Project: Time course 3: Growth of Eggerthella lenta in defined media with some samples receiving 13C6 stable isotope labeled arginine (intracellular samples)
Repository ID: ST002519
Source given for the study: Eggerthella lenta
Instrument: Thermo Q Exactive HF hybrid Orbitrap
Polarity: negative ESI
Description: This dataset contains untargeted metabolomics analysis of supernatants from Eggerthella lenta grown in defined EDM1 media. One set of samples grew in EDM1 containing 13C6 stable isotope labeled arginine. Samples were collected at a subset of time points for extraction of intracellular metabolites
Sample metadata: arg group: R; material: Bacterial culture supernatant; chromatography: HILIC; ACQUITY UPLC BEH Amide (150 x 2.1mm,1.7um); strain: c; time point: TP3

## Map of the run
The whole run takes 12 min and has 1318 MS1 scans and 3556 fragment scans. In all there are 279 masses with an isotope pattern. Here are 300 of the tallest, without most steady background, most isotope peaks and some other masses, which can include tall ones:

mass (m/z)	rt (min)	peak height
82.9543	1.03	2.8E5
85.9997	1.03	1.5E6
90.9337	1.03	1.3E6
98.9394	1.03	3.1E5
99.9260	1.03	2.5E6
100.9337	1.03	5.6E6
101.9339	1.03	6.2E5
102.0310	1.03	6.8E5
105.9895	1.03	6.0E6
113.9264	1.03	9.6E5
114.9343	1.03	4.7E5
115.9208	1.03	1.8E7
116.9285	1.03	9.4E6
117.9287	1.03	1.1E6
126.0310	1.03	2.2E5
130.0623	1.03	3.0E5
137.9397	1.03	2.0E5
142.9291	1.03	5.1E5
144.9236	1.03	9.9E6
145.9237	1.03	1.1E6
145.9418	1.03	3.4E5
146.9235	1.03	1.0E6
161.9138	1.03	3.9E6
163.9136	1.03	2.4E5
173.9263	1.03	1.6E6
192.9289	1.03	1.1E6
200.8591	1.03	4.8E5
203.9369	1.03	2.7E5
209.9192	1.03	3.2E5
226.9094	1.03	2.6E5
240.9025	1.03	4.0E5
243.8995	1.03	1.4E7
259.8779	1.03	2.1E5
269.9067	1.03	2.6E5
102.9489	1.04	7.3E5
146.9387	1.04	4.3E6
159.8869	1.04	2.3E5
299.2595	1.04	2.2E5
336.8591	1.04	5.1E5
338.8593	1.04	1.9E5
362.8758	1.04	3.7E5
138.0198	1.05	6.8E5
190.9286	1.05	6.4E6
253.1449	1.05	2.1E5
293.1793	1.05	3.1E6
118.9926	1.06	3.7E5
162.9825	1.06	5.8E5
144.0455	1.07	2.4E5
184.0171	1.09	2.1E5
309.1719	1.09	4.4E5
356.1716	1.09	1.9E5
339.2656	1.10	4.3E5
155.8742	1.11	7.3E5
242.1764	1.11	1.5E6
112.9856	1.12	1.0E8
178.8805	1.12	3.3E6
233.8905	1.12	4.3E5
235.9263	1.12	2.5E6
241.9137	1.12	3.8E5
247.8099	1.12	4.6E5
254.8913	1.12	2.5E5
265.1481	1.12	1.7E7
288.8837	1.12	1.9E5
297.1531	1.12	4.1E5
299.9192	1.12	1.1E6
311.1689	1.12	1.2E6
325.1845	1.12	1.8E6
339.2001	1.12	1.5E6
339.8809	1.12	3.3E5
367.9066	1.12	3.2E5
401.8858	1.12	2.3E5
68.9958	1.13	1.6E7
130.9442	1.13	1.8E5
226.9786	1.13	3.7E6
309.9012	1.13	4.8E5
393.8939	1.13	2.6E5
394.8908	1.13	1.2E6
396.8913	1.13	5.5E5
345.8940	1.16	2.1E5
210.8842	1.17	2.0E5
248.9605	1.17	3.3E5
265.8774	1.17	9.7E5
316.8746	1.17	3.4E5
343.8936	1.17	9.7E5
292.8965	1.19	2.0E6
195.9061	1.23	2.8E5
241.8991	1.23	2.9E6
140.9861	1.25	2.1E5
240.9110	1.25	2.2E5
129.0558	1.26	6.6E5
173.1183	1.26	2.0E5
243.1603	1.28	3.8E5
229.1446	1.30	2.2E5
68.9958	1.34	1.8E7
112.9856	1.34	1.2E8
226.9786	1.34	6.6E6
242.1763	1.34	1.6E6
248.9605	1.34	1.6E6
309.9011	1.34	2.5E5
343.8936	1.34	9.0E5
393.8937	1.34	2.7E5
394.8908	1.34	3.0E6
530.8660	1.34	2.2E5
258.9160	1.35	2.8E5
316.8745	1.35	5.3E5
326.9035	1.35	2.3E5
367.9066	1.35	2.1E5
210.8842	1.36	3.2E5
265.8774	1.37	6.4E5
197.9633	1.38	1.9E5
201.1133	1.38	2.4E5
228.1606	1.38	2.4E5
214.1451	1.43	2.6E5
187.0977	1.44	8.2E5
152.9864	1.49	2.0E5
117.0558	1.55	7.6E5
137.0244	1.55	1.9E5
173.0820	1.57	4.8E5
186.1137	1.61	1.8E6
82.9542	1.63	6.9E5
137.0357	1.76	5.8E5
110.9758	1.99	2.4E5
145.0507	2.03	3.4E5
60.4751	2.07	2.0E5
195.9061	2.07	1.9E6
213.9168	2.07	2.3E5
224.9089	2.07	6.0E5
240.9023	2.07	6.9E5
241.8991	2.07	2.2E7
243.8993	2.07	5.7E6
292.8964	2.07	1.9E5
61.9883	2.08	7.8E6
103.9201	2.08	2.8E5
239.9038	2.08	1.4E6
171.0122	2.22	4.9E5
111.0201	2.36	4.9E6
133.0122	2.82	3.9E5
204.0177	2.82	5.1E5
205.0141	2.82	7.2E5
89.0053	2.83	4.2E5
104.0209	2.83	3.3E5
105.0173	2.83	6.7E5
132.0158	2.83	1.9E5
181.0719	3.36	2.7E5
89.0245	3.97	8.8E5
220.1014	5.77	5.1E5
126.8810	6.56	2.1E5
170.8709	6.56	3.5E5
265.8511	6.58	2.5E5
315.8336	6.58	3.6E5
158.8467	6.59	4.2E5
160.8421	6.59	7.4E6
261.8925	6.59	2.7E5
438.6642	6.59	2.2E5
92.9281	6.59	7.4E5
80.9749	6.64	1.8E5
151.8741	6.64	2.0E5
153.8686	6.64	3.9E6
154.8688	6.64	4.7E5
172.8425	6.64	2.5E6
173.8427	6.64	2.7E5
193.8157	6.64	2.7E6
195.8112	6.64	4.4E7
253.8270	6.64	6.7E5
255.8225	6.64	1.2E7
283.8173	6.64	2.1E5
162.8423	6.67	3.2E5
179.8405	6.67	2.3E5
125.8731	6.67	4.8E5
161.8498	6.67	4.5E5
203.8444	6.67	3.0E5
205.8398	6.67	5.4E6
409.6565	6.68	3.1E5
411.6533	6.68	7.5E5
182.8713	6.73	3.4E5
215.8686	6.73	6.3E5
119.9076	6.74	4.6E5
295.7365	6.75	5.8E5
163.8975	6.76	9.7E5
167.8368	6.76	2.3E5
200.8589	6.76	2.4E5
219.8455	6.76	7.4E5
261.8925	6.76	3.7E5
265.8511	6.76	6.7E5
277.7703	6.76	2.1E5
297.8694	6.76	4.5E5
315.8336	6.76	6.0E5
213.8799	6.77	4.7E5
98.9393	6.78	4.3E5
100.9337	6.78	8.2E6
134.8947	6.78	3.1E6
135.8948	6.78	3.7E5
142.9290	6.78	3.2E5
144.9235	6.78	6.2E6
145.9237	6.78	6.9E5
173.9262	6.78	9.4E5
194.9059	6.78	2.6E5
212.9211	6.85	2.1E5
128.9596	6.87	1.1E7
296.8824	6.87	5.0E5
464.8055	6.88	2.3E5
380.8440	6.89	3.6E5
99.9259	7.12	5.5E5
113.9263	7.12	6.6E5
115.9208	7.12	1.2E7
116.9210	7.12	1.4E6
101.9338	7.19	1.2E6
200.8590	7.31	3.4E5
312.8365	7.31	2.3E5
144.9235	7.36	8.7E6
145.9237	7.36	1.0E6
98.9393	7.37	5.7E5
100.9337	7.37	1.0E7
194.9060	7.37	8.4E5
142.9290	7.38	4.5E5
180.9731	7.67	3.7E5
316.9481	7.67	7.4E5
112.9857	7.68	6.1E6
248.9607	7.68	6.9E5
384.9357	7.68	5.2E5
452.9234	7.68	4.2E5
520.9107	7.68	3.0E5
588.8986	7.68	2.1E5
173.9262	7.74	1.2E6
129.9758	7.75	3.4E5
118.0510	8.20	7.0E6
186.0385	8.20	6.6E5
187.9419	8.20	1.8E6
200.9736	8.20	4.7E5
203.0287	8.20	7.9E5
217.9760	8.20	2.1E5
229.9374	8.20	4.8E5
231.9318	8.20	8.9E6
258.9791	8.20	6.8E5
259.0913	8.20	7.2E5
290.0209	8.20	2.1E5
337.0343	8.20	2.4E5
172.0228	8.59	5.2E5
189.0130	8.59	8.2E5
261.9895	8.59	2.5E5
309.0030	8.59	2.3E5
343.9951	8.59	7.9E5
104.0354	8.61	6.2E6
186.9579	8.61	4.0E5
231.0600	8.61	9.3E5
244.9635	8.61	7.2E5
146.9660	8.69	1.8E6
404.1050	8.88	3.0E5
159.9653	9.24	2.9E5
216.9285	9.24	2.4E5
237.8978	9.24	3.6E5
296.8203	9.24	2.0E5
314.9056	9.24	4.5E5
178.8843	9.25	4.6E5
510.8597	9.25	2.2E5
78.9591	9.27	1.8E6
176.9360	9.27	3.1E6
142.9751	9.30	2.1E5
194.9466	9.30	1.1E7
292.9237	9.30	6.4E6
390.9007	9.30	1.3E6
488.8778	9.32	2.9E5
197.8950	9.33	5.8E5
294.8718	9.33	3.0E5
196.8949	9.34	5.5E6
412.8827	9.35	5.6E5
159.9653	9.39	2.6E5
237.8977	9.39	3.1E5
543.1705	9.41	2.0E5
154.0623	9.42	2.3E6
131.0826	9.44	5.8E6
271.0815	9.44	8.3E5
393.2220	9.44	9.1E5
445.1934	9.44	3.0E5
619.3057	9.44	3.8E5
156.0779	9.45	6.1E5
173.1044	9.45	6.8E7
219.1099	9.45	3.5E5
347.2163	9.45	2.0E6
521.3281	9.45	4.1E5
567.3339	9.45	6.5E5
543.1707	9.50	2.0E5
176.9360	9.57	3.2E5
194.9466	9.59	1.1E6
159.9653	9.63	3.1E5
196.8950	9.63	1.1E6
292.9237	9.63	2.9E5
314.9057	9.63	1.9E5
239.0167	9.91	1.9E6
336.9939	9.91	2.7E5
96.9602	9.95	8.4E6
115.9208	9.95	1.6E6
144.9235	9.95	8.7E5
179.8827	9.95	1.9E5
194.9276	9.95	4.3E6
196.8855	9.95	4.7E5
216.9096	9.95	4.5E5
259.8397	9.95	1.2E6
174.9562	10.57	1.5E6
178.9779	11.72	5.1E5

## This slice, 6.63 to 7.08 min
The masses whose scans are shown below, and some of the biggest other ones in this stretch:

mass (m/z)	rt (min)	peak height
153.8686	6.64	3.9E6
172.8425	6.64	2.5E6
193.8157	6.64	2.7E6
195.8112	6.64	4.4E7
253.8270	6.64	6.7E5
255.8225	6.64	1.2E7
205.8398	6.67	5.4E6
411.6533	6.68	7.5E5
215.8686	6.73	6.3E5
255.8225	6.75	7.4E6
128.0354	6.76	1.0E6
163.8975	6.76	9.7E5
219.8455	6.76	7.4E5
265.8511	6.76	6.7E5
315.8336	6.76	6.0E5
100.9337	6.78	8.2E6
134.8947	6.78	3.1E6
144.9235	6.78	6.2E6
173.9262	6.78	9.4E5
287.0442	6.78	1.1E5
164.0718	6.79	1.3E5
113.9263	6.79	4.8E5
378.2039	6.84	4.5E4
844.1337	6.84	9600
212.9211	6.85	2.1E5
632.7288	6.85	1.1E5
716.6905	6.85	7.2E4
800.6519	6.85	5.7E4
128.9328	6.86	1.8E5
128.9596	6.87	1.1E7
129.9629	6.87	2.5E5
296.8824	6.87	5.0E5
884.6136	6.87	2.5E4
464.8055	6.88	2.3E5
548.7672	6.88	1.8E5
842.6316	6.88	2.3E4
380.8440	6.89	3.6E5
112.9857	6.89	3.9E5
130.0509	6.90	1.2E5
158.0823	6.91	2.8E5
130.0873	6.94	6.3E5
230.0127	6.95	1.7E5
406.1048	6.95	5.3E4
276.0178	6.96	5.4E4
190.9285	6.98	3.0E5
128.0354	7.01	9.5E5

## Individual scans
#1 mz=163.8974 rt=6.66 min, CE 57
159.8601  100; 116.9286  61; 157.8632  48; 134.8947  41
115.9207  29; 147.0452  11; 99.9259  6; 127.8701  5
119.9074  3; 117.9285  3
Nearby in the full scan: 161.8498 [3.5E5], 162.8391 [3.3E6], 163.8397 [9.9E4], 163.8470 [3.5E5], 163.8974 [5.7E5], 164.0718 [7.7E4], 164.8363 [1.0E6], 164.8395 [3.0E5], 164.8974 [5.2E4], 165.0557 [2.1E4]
Reads as inorganic or metal-containing ion. Estimated probability 0.80.

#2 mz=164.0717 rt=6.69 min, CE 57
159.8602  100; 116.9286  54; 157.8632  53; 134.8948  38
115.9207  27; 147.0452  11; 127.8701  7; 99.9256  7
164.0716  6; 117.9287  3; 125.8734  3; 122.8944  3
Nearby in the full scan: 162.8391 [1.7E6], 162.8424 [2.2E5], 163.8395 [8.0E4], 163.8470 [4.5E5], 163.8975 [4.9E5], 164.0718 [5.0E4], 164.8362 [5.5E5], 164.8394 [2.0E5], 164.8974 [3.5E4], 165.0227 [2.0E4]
Ion formula C9H10NO2-; adduct and structure open. Much of the strong signal is not assigned to this ion. The spectrum may be mixed.

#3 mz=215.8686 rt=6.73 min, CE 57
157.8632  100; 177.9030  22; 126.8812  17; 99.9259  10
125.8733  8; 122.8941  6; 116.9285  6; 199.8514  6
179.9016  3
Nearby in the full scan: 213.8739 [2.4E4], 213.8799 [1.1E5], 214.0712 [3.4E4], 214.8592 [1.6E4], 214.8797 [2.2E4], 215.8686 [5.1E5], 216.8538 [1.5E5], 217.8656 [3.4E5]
Reads as inorganic or metal-containing ion. Estimated probability 0.80.

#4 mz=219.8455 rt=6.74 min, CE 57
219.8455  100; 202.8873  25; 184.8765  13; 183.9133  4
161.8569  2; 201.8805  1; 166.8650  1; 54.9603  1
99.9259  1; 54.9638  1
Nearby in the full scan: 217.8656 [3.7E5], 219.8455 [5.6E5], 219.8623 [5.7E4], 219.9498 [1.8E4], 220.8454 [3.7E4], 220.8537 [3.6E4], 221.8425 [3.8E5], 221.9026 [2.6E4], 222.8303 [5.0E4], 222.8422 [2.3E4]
Reads as inorganic or metal-containing ion. Estimated probability 0.80.

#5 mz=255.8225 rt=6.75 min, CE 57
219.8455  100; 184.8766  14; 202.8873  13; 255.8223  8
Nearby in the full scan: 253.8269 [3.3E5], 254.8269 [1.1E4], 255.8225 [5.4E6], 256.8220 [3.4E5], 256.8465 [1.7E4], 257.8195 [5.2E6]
Reads as inorganic or metal-containing ion. Estimated probability 0.80.

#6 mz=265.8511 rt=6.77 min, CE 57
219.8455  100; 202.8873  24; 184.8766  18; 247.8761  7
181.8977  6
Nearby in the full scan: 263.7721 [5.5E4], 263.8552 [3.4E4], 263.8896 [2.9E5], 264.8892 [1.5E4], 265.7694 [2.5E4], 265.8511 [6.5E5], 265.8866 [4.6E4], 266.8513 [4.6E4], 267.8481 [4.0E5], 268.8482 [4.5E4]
Reads as inorganic or metal-containing ion. Estimated probability 0.80.

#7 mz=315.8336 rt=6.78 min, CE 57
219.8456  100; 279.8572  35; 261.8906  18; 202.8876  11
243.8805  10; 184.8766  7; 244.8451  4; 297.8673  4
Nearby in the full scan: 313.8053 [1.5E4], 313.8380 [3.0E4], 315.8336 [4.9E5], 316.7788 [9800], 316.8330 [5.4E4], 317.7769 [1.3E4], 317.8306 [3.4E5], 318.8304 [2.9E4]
Reads as inorganic or metal-containing ion. Estimated probability 0.80.

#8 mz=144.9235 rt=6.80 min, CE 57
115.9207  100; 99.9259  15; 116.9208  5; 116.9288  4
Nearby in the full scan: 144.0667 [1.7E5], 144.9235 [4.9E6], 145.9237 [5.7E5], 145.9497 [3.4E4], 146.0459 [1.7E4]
Reads as inorganic or metal-containing ion. Estimated probability 0.80.

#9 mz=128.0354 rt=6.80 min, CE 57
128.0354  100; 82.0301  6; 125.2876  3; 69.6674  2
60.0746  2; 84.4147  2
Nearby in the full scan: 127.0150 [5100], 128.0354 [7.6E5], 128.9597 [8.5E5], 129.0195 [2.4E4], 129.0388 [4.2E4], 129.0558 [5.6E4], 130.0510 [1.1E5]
Ion formula C5H6NO3-; adduct and structure open. This scan alone may not settle the call.

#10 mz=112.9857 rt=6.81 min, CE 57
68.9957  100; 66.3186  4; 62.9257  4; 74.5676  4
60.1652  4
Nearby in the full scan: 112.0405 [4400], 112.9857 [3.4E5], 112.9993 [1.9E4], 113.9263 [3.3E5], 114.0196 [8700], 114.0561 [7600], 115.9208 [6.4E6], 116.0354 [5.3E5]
Tentatively Trifluoroacetic acid, O=C(O)C(F)(F)F (C2HF3O2, [M-H]-). Estimated probability 0.59. Likely class: Carboxylic acids and derivatives. This scan alone may not settle the call.
Structure candidates for C2HF3O2 [M-H]-, most likely first: 0.59 Trifluoroacetic acid, O=C(O)C(F)(F)F | 0.06 2,2-difluoro-2-hydroxyacetyl fluoride, O=C(F)C(O)(F)F | 0.04 3,3,4-trifluorodioxetane, FC1OOC1(F)F | 0.31 something else

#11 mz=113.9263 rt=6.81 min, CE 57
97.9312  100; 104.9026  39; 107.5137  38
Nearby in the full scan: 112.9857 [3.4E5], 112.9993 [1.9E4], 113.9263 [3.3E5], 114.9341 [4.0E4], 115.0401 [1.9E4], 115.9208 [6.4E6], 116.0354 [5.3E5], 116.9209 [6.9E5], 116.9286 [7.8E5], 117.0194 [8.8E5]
Reads as inorganic or metal-containing ion. This scan alone may not settle the call. Estimated probability 0.78.

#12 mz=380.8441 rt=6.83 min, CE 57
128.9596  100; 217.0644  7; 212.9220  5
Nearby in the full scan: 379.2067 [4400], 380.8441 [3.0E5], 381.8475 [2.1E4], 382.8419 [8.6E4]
Reads as inorganic or metal-containing ion. Estimated probability 0.65.

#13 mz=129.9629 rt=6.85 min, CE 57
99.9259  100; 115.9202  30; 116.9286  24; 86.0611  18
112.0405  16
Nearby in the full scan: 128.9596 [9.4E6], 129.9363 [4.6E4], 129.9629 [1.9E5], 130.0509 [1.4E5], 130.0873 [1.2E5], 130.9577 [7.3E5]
Reads as inorganic or metal-containing ion. Estimated probability 0.80. The spectrum may be mixed.

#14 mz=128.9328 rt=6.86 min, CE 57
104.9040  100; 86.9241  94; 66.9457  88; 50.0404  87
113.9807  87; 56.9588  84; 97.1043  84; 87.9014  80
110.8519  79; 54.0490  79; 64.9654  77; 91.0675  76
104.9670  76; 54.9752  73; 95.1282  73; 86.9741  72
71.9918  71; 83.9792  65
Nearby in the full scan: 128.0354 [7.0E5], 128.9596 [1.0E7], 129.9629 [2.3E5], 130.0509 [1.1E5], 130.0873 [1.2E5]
Reads as inorganic or metal-containing ion. Estimated probability 0.65. The spectrum may be mixed.

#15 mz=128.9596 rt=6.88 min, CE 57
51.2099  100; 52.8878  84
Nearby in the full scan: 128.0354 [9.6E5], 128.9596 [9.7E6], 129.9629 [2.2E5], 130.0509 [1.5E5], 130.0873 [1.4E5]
Reads as inorganic or metal-containing ion. This scan alone may not settle the call. Estimated probability 0.78.

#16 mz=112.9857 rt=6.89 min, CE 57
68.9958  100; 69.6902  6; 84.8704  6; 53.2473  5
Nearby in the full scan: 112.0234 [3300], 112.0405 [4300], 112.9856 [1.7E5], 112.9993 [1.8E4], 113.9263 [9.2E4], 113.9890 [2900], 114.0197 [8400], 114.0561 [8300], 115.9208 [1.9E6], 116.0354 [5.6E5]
[M-H]- of C2HF3O2, probably Trifluoroacetic acid, O=C(O)C(F)(F)F. Estimated probability 0.76. Likely class: Carboxylic acids and derivatives. This scan alone may not settle the call.
Structure candidates for C2HF3O2 [M-H]-, most likely first: 0.76 Trifluoroacetic acid, O=C(O)C(F)(F)F | 0.24 something else

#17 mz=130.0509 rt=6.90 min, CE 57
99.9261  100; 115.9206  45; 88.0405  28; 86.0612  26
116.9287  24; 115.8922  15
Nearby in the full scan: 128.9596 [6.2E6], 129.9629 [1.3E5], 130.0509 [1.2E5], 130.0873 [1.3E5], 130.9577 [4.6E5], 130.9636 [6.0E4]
Fragment formulas: 88.0405 C3H6NO2-, 86.0612 C4H8NO-. Tentative composition C5H8NO3-. Much of the strong signal is not assigned to this ion. The spectrum may be mixed.

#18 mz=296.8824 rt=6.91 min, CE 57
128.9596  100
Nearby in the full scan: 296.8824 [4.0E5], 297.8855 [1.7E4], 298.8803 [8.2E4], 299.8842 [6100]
Reads as inorganic or metal-containing ion. Estimated probability 0.65.

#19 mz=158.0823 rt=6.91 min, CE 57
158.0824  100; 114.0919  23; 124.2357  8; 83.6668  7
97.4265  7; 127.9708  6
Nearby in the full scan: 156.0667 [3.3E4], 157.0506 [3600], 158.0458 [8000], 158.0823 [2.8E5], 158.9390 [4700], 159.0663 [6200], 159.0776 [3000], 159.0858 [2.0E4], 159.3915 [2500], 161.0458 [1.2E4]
Ion formula C7H12NO3-; adduct and structure open. This scan alone may not settle the call.

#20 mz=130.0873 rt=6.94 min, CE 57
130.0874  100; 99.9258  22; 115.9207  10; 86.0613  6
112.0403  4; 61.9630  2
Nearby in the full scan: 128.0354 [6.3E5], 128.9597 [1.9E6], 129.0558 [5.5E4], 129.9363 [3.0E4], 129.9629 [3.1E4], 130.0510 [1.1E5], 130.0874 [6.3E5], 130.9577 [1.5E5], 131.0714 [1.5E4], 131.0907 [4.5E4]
Likely formula C6H13NO2 ([M-H]-, ion C6H12NO2-).

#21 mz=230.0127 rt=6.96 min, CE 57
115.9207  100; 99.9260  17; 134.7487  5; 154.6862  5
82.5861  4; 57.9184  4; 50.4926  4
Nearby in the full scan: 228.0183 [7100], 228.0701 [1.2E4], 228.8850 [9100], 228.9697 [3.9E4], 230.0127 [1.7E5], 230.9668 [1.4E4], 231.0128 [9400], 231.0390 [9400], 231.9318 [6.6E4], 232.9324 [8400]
Reads as inorganic or metal-containing ion. This scan alone may not settle the call. Estimated probability 0.78.

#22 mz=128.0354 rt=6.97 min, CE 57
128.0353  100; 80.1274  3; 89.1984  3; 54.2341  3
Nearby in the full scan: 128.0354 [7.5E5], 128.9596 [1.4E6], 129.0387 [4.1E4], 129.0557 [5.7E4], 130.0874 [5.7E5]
Ion formula C5H6NO3-; adduct and structure open. This scan alone may not settle the call.

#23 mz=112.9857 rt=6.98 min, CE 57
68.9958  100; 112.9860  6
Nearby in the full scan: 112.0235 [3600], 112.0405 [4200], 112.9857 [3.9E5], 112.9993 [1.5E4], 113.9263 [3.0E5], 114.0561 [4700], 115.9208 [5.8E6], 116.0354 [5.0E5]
Likely formula C2HF3O2 ([M-H]-, ion C2F3O2-). This scan alone may not settle the call. Estimated probability 0.91.
Structure candidates for C2HF3O2 [M-H]-, most likely first: 0.47 Trifluoroacetic acid, O=C(O)C(F)(F)F | 0.06 2,2-difluoro-2-hydroxyacetyl fluoride, O=C(F)C(O)(F)F | 0.03 3,3,4-trifluorodioxetane, FC1OOC1(F)F | 0.44 something else

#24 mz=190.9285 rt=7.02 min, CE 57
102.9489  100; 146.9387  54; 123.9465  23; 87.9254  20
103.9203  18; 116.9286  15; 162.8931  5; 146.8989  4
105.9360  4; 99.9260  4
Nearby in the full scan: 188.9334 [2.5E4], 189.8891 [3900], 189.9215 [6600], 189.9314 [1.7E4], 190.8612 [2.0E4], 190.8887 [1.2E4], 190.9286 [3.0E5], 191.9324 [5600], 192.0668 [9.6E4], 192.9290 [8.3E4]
Reads as inorganic or metal-containing ion. Estimated probability 0.80.

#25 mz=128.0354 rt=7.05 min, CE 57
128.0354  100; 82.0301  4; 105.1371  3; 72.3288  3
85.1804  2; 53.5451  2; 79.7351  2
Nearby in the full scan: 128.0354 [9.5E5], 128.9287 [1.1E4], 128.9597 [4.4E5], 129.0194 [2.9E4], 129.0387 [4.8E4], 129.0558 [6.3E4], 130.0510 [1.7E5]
Ion formula C5H6NO3-; adduct and structure open. This scan alone may not settle the call.

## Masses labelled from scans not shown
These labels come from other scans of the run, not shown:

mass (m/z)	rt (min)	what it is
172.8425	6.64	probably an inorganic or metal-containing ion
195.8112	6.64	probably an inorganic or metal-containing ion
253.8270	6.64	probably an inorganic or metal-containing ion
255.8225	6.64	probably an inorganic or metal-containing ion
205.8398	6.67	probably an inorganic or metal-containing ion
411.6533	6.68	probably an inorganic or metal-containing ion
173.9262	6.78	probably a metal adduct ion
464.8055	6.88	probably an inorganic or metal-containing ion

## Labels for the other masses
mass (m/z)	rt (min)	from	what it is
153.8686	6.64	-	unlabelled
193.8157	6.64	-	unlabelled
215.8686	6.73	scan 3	probably an inorganic or metal-containing ion
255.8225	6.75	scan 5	probably an inorganic or metal-containing ion
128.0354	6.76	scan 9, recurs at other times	probably C5H6NO3- (perhaps background, or a peak's tail)
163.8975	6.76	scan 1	probably an inorganic or metal-containing ion
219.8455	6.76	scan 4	probably an inorganic or metal-containing ion
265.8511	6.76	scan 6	probably an inorganic or metal-containing ion
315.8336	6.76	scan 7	probably an inorganic or metal-containing ion
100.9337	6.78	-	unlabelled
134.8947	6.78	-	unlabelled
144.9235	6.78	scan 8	probably an inorganic or metal-containing ion
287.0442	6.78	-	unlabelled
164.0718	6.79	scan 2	probably C9H10NO2- (the spectrum may be mixed)
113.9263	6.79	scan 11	probably an inorganic or metal-containing ion
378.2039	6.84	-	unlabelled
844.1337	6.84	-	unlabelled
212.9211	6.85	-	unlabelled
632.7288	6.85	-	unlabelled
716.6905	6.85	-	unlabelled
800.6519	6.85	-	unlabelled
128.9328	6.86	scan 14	probably an inorganic or metal-containing ion
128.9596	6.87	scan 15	probably an inorganic or metal-containing ion
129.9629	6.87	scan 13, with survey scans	probably an isotope peak of 128.9596
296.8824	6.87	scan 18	probably an inorganic or metal-containing ion
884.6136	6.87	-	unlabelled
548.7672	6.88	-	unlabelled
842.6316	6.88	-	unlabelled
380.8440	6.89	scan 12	probably an inorganic or metal-containing ion
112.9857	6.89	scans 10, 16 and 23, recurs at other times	likely Trifluoroacetic acid, C2HF3O2 [M-H]-, usually a lab contaminant (perhaps background, or a peak's tail)
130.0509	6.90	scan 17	tentatively C5H8NO3- (the spectrum may be mixed)
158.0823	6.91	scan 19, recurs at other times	probably C7H12NO3- (perhaps background, or a peak's tail)
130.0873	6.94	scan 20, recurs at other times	probably C6H13NO2 [M-H]- (perhaps background, or a peak's tail)
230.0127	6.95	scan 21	probably an inorganic or metal-containing ion
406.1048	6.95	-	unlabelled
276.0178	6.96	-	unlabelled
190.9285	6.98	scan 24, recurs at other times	probably an inorganic or metal-containing ion (perhaps background, or a peak's tail)
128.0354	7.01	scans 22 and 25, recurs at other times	probably C5H6NO3- (perhaps background, or a peak's tail)